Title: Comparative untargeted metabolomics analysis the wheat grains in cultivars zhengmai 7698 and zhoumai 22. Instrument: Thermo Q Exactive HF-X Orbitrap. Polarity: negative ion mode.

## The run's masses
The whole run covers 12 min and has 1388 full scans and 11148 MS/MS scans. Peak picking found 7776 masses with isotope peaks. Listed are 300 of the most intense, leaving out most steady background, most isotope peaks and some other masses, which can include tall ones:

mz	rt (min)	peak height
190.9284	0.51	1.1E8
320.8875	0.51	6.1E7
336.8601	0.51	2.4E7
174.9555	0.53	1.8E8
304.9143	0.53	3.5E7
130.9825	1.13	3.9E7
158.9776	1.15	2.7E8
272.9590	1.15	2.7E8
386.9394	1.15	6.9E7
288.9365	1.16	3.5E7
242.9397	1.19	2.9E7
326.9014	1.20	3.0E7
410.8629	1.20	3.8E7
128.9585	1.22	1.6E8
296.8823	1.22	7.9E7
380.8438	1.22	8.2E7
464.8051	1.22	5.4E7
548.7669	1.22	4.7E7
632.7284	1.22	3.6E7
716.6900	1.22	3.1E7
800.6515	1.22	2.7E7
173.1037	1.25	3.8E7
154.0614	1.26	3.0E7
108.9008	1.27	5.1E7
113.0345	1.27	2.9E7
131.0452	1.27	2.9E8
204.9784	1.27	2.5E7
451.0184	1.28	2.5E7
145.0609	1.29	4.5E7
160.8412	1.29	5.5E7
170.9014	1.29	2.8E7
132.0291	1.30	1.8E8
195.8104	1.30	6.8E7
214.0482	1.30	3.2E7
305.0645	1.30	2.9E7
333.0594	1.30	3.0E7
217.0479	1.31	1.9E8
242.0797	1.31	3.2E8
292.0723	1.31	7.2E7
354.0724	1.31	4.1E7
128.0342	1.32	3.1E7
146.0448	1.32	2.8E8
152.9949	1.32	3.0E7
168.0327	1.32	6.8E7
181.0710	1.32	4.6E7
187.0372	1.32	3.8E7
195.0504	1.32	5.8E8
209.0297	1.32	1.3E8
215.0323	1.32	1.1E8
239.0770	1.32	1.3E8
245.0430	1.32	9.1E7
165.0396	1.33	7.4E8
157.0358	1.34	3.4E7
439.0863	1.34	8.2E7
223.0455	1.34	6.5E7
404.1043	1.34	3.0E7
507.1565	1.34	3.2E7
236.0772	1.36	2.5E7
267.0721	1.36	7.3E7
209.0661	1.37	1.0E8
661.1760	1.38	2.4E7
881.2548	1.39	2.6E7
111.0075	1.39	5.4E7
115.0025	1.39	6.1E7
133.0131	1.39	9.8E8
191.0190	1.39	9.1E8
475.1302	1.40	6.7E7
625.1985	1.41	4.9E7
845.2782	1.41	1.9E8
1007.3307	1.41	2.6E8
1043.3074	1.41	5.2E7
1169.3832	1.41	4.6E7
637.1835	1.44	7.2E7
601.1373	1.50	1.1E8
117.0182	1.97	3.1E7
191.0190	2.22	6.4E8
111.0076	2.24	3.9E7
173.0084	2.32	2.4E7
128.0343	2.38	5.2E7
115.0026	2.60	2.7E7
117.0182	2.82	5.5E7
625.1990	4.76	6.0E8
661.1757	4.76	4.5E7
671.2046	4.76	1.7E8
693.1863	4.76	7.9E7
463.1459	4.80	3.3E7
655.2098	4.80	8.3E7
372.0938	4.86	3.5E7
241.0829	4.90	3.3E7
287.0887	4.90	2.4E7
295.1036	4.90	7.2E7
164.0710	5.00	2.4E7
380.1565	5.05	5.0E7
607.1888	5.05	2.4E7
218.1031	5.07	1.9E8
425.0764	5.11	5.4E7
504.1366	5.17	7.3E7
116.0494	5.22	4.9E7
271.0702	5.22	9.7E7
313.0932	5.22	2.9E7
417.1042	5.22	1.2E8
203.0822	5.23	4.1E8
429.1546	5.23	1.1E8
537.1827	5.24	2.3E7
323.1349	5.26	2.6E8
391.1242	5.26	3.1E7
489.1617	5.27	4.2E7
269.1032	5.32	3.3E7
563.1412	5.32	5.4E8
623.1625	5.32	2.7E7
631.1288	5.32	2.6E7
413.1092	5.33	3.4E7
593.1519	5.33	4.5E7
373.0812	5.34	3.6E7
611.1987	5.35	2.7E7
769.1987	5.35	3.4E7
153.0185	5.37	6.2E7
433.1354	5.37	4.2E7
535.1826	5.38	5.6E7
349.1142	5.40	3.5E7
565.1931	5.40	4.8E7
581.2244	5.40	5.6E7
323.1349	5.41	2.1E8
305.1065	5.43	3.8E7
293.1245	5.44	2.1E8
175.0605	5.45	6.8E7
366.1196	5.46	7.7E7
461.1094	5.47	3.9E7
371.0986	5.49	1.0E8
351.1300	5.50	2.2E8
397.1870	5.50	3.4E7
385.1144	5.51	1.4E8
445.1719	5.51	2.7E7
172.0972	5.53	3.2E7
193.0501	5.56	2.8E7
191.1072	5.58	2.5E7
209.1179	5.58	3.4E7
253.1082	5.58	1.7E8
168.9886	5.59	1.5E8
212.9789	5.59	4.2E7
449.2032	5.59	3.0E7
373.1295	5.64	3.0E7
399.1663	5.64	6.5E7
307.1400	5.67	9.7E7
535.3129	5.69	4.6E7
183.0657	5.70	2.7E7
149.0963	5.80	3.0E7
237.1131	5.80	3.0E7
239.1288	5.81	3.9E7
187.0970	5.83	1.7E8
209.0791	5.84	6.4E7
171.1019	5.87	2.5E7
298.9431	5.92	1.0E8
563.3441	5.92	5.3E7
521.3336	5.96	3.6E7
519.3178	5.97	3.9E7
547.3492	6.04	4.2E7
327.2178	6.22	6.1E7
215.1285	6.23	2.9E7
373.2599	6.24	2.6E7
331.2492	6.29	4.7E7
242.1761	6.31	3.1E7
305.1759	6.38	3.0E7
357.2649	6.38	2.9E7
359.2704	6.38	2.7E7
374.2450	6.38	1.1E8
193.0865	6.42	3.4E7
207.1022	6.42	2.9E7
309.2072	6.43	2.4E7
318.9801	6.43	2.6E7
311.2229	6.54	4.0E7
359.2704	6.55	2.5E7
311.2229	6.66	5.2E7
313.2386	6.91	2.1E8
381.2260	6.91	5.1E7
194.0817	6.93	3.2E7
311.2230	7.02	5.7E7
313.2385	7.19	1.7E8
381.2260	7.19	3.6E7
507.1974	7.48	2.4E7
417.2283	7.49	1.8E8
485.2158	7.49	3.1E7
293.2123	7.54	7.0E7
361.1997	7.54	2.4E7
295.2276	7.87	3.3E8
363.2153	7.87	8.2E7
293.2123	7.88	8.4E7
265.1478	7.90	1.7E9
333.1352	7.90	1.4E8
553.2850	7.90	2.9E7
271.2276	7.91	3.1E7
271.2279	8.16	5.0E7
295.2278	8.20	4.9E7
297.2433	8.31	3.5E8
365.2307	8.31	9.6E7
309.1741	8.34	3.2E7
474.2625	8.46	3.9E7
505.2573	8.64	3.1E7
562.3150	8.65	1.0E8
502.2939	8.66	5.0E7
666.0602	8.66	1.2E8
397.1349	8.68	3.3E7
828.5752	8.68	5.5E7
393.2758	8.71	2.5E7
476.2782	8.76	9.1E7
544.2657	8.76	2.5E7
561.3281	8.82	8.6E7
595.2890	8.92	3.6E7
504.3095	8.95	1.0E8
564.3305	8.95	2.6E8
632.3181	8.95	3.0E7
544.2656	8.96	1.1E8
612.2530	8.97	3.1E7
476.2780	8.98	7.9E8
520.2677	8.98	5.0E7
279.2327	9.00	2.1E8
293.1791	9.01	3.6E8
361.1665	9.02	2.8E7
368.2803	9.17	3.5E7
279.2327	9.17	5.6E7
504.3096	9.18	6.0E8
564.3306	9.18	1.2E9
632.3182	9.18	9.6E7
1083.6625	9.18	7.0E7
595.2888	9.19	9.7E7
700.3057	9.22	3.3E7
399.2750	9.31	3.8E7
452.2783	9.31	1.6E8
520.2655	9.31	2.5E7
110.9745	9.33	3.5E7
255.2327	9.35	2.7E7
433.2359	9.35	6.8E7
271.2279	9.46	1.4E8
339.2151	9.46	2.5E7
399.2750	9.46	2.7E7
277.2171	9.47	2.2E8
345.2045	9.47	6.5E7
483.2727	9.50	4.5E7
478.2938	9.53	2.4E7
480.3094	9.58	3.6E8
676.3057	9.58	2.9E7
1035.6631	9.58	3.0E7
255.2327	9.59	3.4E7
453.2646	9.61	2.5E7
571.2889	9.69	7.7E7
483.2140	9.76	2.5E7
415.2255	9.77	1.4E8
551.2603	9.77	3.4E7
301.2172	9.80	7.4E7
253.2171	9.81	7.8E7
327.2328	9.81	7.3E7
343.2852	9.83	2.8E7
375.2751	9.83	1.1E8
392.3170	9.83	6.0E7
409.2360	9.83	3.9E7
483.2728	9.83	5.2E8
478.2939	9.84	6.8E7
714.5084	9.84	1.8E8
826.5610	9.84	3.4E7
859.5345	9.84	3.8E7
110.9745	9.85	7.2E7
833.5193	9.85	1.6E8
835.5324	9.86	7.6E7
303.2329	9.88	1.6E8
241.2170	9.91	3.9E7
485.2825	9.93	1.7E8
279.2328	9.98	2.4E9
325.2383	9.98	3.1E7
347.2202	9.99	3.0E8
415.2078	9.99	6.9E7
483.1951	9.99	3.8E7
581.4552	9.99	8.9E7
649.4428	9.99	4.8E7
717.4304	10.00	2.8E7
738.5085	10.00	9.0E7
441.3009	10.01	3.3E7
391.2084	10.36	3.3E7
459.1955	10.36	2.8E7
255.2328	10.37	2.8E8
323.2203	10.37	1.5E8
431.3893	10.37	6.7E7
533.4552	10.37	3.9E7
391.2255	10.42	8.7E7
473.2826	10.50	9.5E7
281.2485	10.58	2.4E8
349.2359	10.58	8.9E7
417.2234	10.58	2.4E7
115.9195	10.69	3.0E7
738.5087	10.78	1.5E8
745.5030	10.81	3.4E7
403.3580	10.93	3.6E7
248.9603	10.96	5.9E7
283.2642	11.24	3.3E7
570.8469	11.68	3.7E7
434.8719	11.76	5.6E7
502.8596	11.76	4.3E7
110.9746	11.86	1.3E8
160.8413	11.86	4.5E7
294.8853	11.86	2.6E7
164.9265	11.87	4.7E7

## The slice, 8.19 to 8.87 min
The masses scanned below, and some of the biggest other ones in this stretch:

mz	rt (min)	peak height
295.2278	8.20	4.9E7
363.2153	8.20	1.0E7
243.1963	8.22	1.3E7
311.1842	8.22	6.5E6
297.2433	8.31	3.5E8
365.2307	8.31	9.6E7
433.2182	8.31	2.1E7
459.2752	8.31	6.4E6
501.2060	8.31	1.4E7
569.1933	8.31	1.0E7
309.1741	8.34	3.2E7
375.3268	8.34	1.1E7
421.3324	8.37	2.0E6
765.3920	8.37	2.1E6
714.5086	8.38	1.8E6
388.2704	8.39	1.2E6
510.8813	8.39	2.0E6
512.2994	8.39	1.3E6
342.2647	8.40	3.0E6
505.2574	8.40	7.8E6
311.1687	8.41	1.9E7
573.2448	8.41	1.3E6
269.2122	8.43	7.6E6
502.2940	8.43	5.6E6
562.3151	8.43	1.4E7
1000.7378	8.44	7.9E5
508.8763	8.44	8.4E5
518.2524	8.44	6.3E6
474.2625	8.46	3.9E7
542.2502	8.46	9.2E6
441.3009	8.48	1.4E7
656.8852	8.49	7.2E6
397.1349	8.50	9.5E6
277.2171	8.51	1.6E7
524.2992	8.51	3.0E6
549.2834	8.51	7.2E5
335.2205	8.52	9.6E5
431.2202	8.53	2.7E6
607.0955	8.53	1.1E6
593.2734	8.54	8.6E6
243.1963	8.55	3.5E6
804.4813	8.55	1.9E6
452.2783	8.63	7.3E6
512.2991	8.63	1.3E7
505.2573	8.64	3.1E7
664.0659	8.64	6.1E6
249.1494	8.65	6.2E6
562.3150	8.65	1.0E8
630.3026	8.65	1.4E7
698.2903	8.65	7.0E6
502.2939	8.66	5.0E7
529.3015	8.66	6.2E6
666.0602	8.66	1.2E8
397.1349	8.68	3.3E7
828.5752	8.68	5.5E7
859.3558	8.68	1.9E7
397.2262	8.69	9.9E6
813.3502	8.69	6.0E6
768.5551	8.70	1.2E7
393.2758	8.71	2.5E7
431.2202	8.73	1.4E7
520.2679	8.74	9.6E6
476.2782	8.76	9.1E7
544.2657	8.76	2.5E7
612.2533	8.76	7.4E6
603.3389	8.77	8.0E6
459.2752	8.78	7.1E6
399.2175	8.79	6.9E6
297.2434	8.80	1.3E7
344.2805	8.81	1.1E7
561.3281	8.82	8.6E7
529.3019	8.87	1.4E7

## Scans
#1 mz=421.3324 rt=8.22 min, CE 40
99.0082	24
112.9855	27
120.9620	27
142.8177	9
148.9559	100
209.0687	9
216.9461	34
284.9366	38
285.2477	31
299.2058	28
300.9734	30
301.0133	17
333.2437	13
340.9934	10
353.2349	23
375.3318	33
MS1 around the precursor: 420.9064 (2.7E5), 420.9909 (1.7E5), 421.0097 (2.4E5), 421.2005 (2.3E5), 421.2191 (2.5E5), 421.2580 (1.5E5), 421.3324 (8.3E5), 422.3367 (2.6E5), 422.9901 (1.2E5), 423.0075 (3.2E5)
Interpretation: Composition C26H45O4-; not identified further. Another ion of the same compound would help confirm this. Much of the strong signal is not assigned to this ion. The spectrum may be mixed.

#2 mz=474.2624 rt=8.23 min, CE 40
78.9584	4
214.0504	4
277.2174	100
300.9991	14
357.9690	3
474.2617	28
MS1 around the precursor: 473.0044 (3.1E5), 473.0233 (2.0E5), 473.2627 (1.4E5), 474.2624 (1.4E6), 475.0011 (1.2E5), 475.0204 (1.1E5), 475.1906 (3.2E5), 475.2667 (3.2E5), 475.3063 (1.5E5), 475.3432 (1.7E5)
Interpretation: Composition C23H41NO7P-; not identified further. A better scan would help confirm this.

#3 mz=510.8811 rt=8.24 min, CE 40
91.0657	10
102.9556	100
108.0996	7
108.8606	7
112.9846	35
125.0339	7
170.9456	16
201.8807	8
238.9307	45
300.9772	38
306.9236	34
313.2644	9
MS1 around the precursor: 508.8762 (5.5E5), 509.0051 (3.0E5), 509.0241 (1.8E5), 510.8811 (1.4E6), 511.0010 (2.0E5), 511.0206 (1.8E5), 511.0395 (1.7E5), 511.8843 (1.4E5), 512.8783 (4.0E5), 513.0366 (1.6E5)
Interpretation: Reads as inorganic or metal-containing ion. Estimated probability 0.80.

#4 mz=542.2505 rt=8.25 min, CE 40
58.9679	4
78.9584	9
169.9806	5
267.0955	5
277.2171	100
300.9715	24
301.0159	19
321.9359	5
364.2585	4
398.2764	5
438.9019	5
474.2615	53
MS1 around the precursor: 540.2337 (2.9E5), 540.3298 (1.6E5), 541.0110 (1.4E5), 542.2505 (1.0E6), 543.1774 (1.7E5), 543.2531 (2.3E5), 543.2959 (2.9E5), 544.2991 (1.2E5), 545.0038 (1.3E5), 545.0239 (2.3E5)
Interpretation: Tentative composition C24H42NNaO9P-. Another ion of the same compound would help confirm this.

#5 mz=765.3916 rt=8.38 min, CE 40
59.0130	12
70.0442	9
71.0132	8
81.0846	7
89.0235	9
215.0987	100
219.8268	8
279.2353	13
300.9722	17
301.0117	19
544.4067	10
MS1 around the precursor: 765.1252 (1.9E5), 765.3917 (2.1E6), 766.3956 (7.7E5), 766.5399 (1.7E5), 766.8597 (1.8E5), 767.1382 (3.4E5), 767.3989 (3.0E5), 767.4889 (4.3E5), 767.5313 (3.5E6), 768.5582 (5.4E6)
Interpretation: No confident match or formula.

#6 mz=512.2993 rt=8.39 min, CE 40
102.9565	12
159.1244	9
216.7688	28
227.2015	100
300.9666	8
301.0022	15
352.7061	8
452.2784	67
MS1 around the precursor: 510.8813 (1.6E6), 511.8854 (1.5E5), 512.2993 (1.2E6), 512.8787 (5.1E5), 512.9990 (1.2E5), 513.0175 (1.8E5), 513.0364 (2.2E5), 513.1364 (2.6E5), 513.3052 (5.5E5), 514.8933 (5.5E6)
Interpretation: Composition C23H47NO9P-; not identified further. A better scan would help confirm this.

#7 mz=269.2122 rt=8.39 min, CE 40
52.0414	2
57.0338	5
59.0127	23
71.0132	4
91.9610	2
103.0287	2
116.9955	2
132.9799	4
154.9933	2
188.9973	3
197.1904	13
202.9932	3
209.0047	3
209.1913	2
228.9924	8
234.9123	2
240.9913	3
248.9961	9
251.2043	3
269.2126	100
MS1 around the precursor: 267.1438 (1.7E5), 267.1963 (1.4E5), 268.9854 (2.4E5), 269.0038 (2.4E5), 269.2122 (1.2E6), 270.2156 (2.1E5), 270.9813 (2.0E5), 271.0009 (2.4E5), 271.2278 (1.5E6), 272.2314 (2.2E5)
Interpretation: Not annotated.

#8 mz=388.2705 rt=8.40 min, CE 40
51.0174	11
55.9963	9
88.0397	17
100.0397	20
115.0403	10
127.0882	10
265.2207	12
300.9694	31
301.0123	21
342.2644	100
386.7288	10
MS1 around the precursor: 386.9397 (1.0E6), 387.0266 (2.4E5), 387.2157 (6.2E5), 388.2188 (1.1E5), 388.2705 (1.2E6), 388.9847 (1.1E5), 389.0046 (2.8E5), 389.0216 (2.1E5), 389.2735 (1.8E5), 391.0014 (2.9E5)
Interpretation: Tentative composition C20H38NO6-. Another ion of the same compound would help confirm this.

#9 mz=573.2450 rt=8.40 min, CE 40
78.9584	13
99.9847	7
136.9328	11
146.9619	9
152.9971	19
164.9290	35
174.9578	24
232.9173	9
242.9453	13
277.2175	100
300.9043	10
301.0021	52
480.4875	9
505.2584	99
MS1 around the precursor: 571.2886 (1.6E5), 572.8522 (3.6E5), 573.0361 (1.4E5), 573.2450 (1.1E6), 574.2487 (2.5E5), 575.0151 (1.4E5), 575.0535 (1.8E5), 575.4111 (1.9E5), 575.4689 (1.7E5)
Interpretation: Tentative composition C25H43NaO11P-. Another ion of the same compound would help confirm this.

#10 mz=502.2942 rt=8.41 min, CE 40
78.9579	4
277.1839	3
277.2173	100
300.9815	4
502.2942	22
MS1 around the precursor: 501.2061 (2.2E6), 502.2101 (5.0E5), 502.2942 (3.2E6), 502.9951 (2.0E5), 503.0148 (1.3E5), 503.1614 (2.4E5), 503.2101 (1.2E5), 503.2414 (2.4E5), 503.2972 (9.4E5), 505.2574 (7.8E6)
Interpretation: Composition C25H45NO7P-; not identified further. A better scan would help confirm this.

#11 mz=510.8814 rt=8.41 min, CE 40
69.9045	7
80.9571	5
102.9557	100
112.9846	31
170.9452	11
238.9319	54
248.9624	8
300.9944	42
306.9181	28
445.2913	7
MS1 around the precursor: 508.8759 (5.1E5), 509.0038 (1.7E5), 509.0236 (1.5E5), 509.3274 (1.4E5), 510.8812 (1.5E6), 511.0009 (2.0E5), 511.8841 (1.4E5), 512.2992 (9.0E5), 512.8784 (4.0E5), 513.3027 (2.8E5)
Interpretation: Reads as inorganic or metal-containing ion. Estimated probability 0.80.

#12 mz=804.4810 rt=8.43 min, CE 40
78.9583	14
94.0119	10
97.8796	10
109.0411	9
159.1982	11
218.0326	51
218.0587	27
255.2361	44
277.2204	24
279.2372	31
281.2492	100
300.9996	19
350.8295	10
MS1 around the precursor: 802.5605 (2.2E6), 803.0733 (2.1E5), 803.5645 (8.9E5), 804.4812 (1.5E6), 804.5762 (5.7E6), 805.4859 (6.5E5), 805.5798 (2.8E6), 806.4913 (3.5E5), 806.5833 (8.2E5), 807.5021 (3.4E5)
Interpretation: Tentative composition C42H72NNaO10P-. Another ion of the same compound would help confirm this. The spectrum may be mixed.

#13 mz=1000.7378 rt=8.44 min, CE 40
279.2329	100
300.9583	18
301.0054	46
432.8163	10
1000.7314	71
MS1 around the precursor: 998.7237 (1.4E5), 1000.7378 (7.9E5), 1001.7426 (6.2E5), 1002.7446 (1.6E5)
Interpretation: Tentative composition C59H103NO9P-. A better scan would help confirm this.

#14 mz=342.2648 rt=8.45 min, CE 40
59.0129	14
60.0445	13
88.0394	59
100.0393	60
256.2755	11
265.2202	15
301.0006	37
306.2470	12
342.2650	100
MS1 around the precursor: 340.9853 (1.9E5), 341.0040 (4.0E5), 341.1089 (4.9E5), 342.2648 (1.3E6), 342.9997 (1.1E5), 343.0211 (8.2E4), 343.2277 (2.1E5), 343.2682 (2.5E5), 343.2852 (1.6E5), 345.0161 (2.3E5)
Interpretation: Unassigned.

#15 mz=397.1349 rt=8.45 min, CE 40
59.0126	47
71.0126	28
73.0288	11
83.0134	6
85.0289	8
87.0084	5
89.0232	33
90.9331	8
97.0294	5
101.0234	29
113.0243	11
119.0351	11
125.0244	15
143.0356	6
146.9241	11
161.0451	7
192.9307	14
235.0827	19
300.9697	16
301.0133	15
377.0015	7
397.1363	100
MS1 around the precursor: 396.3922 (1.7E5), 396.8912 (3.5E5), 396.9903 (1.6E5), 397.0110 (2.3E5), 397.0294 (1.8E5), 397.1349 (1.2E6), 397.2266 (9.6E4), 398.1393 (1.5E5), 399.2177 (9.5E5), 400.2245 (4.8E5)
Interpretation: Mass differences fit C12H20O10 to 73.0288.

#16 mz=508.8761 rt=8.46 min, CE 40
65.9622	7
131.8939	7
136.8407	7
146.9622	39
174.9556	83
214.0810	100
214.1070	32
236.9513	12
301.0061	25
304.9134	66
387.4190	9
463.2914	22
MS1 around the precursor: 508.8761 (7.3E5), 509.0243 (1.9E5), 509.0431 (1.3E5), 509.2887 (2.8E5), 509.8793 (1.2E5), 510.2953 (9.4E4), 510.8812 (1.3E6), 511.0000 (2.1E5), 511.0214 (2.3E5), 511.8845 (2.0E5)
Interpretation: Reads as inorganic or metal-containing ion. A better scan would help confirm this. Estimated probability 0.78.

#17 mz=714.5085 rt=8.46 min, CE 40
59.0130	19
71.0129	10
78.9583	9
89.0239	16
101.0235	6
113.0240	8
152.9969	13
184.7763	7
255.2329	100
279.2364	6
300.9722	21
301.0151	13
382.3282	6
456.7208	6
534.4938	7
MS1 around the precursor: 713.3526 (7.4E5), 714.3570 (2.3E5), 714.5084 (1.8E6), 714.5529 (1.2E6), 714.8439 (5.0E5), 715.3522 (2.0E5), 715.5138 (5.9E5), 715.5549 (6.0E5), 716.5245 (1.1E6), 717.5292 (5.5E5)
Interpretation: Ion C39H73NO8P-, likely [M-H]- of C39H74NO8P; structure open. The spectrum may be mixed.

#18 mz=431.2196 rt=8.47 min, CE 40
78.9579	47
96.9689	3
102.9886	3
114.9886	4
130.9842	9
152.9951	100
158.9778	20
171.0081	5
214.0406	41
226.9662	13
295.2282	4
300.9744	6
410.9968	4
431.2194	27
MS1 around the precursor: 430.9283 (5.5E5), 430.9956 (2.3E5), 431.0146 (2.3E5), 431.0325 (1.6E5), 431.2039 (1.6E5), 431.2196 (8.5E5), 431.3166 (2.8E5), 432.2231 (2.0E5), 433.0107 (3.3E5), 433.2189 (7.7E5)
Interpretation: A weak lead: LPA 18:3, C21H37O7P, [M-H]-. Estimated probability 0.56. The spectrum may be mixed.
Annotated peaks:
78.9579 O3P-
152.9951 C3H6O5P-
431.2194 C21H36O7P- (precursor)

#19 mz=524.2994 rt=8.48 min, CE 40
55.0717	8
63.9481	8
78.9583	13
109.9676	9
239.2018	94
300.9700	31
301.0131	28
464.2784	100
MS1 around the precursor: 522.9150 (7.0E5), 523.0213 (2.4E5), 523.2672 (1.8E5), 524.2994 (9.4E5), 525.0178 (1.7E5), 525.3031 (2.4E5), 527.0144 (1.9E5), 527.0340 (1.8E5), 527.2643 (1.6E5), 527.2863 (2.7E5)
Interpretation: Composition C24H47NO9P-; not identified further.

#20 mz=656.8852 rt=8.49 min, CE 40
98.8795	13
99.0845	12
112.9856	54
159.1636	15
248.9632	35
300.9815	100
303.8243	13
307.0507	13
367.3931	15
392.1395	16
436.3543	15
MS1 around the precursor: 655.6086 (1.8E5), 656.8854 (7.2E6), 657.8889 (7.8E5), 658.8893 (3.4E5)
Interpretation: Reads as inorganic or metal-containing ion. A better scan would help confirm this. Estimated probability 0.78.

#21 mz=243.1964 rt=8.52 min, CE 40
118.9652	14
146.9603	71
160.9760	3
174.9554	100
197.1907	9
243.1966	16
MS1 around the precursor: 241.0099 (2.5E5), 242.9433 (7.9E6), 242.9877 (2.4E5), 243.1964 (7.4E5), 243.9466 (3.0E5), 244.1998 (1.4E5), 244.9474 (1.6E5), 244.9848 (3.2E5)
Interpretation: Reads as inorganic or metal-containing ion. Estimated probability 0.80. The spectrum may be mixed.

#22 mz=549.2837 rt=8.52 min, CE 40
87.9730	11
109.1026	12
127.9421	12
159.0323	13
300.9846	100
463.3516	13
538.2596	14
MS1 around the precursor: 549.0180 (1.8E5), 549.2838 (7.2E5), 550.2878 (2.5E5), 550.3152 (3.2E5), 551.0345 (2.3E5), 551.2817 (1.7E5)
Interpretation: Tentative composition C26H46O10P-. Another ion of the same compound would help confirm this. Much of the strong signal is not assigned to this ion.

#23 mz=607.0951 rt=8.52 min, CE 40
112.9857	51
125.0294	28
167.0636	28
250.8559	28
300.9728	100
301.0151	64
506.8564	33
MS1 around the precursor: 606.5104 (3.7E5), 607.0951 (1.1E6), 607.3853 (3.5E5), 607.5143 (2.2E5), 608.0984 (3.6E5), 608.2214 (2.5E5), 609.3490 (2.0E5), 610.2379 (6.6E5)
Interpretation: Reads as inorganic or metal-containing ion. Estimated probability 0.65.

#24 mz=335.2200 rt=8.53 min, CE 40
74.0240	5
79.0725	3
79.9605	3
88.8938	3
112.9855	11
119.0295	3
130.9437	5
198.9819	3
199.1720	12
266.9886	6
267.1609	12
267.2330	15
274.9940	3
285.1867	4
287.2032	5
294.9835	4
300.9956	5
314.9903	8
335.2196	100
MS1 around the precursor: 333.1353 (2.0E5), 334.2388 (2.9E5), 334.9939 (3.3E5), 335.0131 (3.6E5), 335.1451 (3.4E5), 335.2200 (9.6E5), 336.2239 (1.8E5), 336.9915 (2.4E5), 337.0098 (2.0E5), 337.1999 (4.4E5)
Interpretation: Tentative composition C18H32NaO4-. Another ion of the same compound would help confirm this. The spectrum may be mixed.

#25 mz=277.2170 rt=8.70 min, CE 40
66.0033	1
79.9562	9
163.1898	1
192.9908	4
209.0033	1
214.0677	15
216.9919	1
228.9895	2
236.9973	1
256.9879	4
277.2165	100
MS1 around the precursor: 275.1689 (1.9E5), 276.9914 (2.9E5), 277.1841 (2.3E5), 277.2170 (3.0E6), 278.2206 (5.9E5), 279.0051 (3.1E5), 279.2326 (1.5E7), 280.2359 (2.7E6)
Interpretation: Tentative composition C18H29O2-.

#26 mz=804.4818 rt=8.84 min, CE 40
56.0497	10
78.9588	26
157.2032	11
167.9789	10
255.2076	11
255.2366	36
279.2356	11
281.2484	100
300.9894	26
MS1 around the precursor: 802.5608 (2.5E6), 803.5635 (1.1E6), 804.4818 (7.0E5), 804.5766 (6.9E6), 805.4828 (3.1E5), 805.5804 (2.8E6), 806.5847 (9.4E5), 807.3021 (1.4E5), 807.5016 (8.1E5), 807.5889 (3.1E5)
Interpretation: Tentative composition C42H72NNaO10P-. Another ion of the same compound would help confirm this. The spectrum may be mixed.

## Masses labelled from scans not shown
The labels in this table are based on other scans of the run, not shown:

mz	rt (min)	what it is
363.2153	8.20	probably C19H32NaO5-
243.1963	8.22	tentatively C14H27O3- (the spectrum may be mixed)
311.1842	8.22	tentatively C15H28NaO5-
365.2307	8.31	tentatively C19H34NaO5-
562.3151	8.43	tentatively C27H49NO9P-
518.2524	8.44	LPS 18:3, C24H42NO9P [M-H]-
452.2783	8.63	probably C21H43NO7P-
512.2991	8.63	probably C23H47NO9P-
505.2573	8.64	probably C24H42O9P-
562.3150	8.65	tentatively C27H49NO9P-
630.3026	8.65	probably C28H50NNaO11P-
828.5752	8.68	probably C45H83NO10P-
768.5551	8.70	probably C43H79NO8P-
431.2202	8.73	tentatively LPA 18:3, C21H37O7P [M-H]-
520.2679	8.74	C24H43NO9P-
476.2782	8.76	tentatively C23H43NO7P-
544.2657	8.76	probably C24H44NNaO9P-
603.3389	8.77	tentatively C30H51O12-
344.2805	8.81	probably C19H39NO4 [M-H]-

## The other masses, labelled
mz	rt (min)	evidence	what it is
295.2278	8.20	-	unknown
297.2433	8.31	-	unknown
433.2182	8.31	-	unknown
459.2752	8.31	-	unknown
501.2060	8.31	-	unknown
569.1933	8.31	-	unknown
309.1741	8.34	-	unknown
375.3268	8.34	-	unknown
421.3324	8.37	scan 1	probably C26H45O4- (the spectrum may be mixed)
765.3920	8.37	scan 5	unknown
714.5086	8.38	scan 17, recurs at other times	probably C39H74NO8P [M-H]- (the spectrum may be mixed) (perhaps background, or a peak's tail)
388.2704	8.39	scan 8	tentatively C20H38NO6-
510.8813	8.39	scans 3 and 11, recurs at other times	probably an inorganic or metal-containing ion (perhaps background, or a peak's tail)
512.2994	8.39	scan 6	probably C23H47NO9P-
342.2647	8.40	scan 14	unknown
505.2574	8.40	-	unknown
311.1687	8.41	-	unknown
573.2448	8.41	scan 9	tentatively C25H43NaO11P-
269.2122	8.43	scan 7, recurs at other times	unknown (perhaps background, or a peak's tail)
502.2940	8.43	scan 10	probably C25H45NO7P-
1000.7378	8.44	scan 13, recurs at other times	tentatively C59H103NO9P- (perhaps background, or a peak's tail)
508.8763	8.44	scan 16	probably an inorganic or metal-containing ion
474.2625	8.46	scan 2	probably C23H41NO7P-
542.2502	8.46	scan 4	tentatively C24H42NNaO9P-
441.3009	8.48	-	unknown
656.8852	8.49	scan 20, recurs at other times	probably an inorganic or metal-containing ion (perhaps background, or a peak's tail)
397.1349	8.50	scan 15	unknown
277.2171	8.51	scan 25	tentatively C18H29O2-
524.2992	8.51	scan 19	probably C24H47NO9P-
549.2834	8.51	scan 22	tentatively C26H46O10P- (the spectrum may be mixed)
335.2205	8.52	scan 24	tentatively C18H32NaO4- (the spectrum may be mixed)
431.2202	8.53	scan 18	tentatively LPA 18:3, C21H37O7P [M-H]- (the spectrum may be mixed)
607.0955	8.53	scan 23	probably an inorganic or metal-containing ion
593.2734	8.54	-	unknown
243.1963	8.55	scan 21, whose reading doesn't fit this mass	unknown
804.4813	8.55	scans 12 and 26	tentatively C42H72NNaO10P- (the spectrum may be mixed)
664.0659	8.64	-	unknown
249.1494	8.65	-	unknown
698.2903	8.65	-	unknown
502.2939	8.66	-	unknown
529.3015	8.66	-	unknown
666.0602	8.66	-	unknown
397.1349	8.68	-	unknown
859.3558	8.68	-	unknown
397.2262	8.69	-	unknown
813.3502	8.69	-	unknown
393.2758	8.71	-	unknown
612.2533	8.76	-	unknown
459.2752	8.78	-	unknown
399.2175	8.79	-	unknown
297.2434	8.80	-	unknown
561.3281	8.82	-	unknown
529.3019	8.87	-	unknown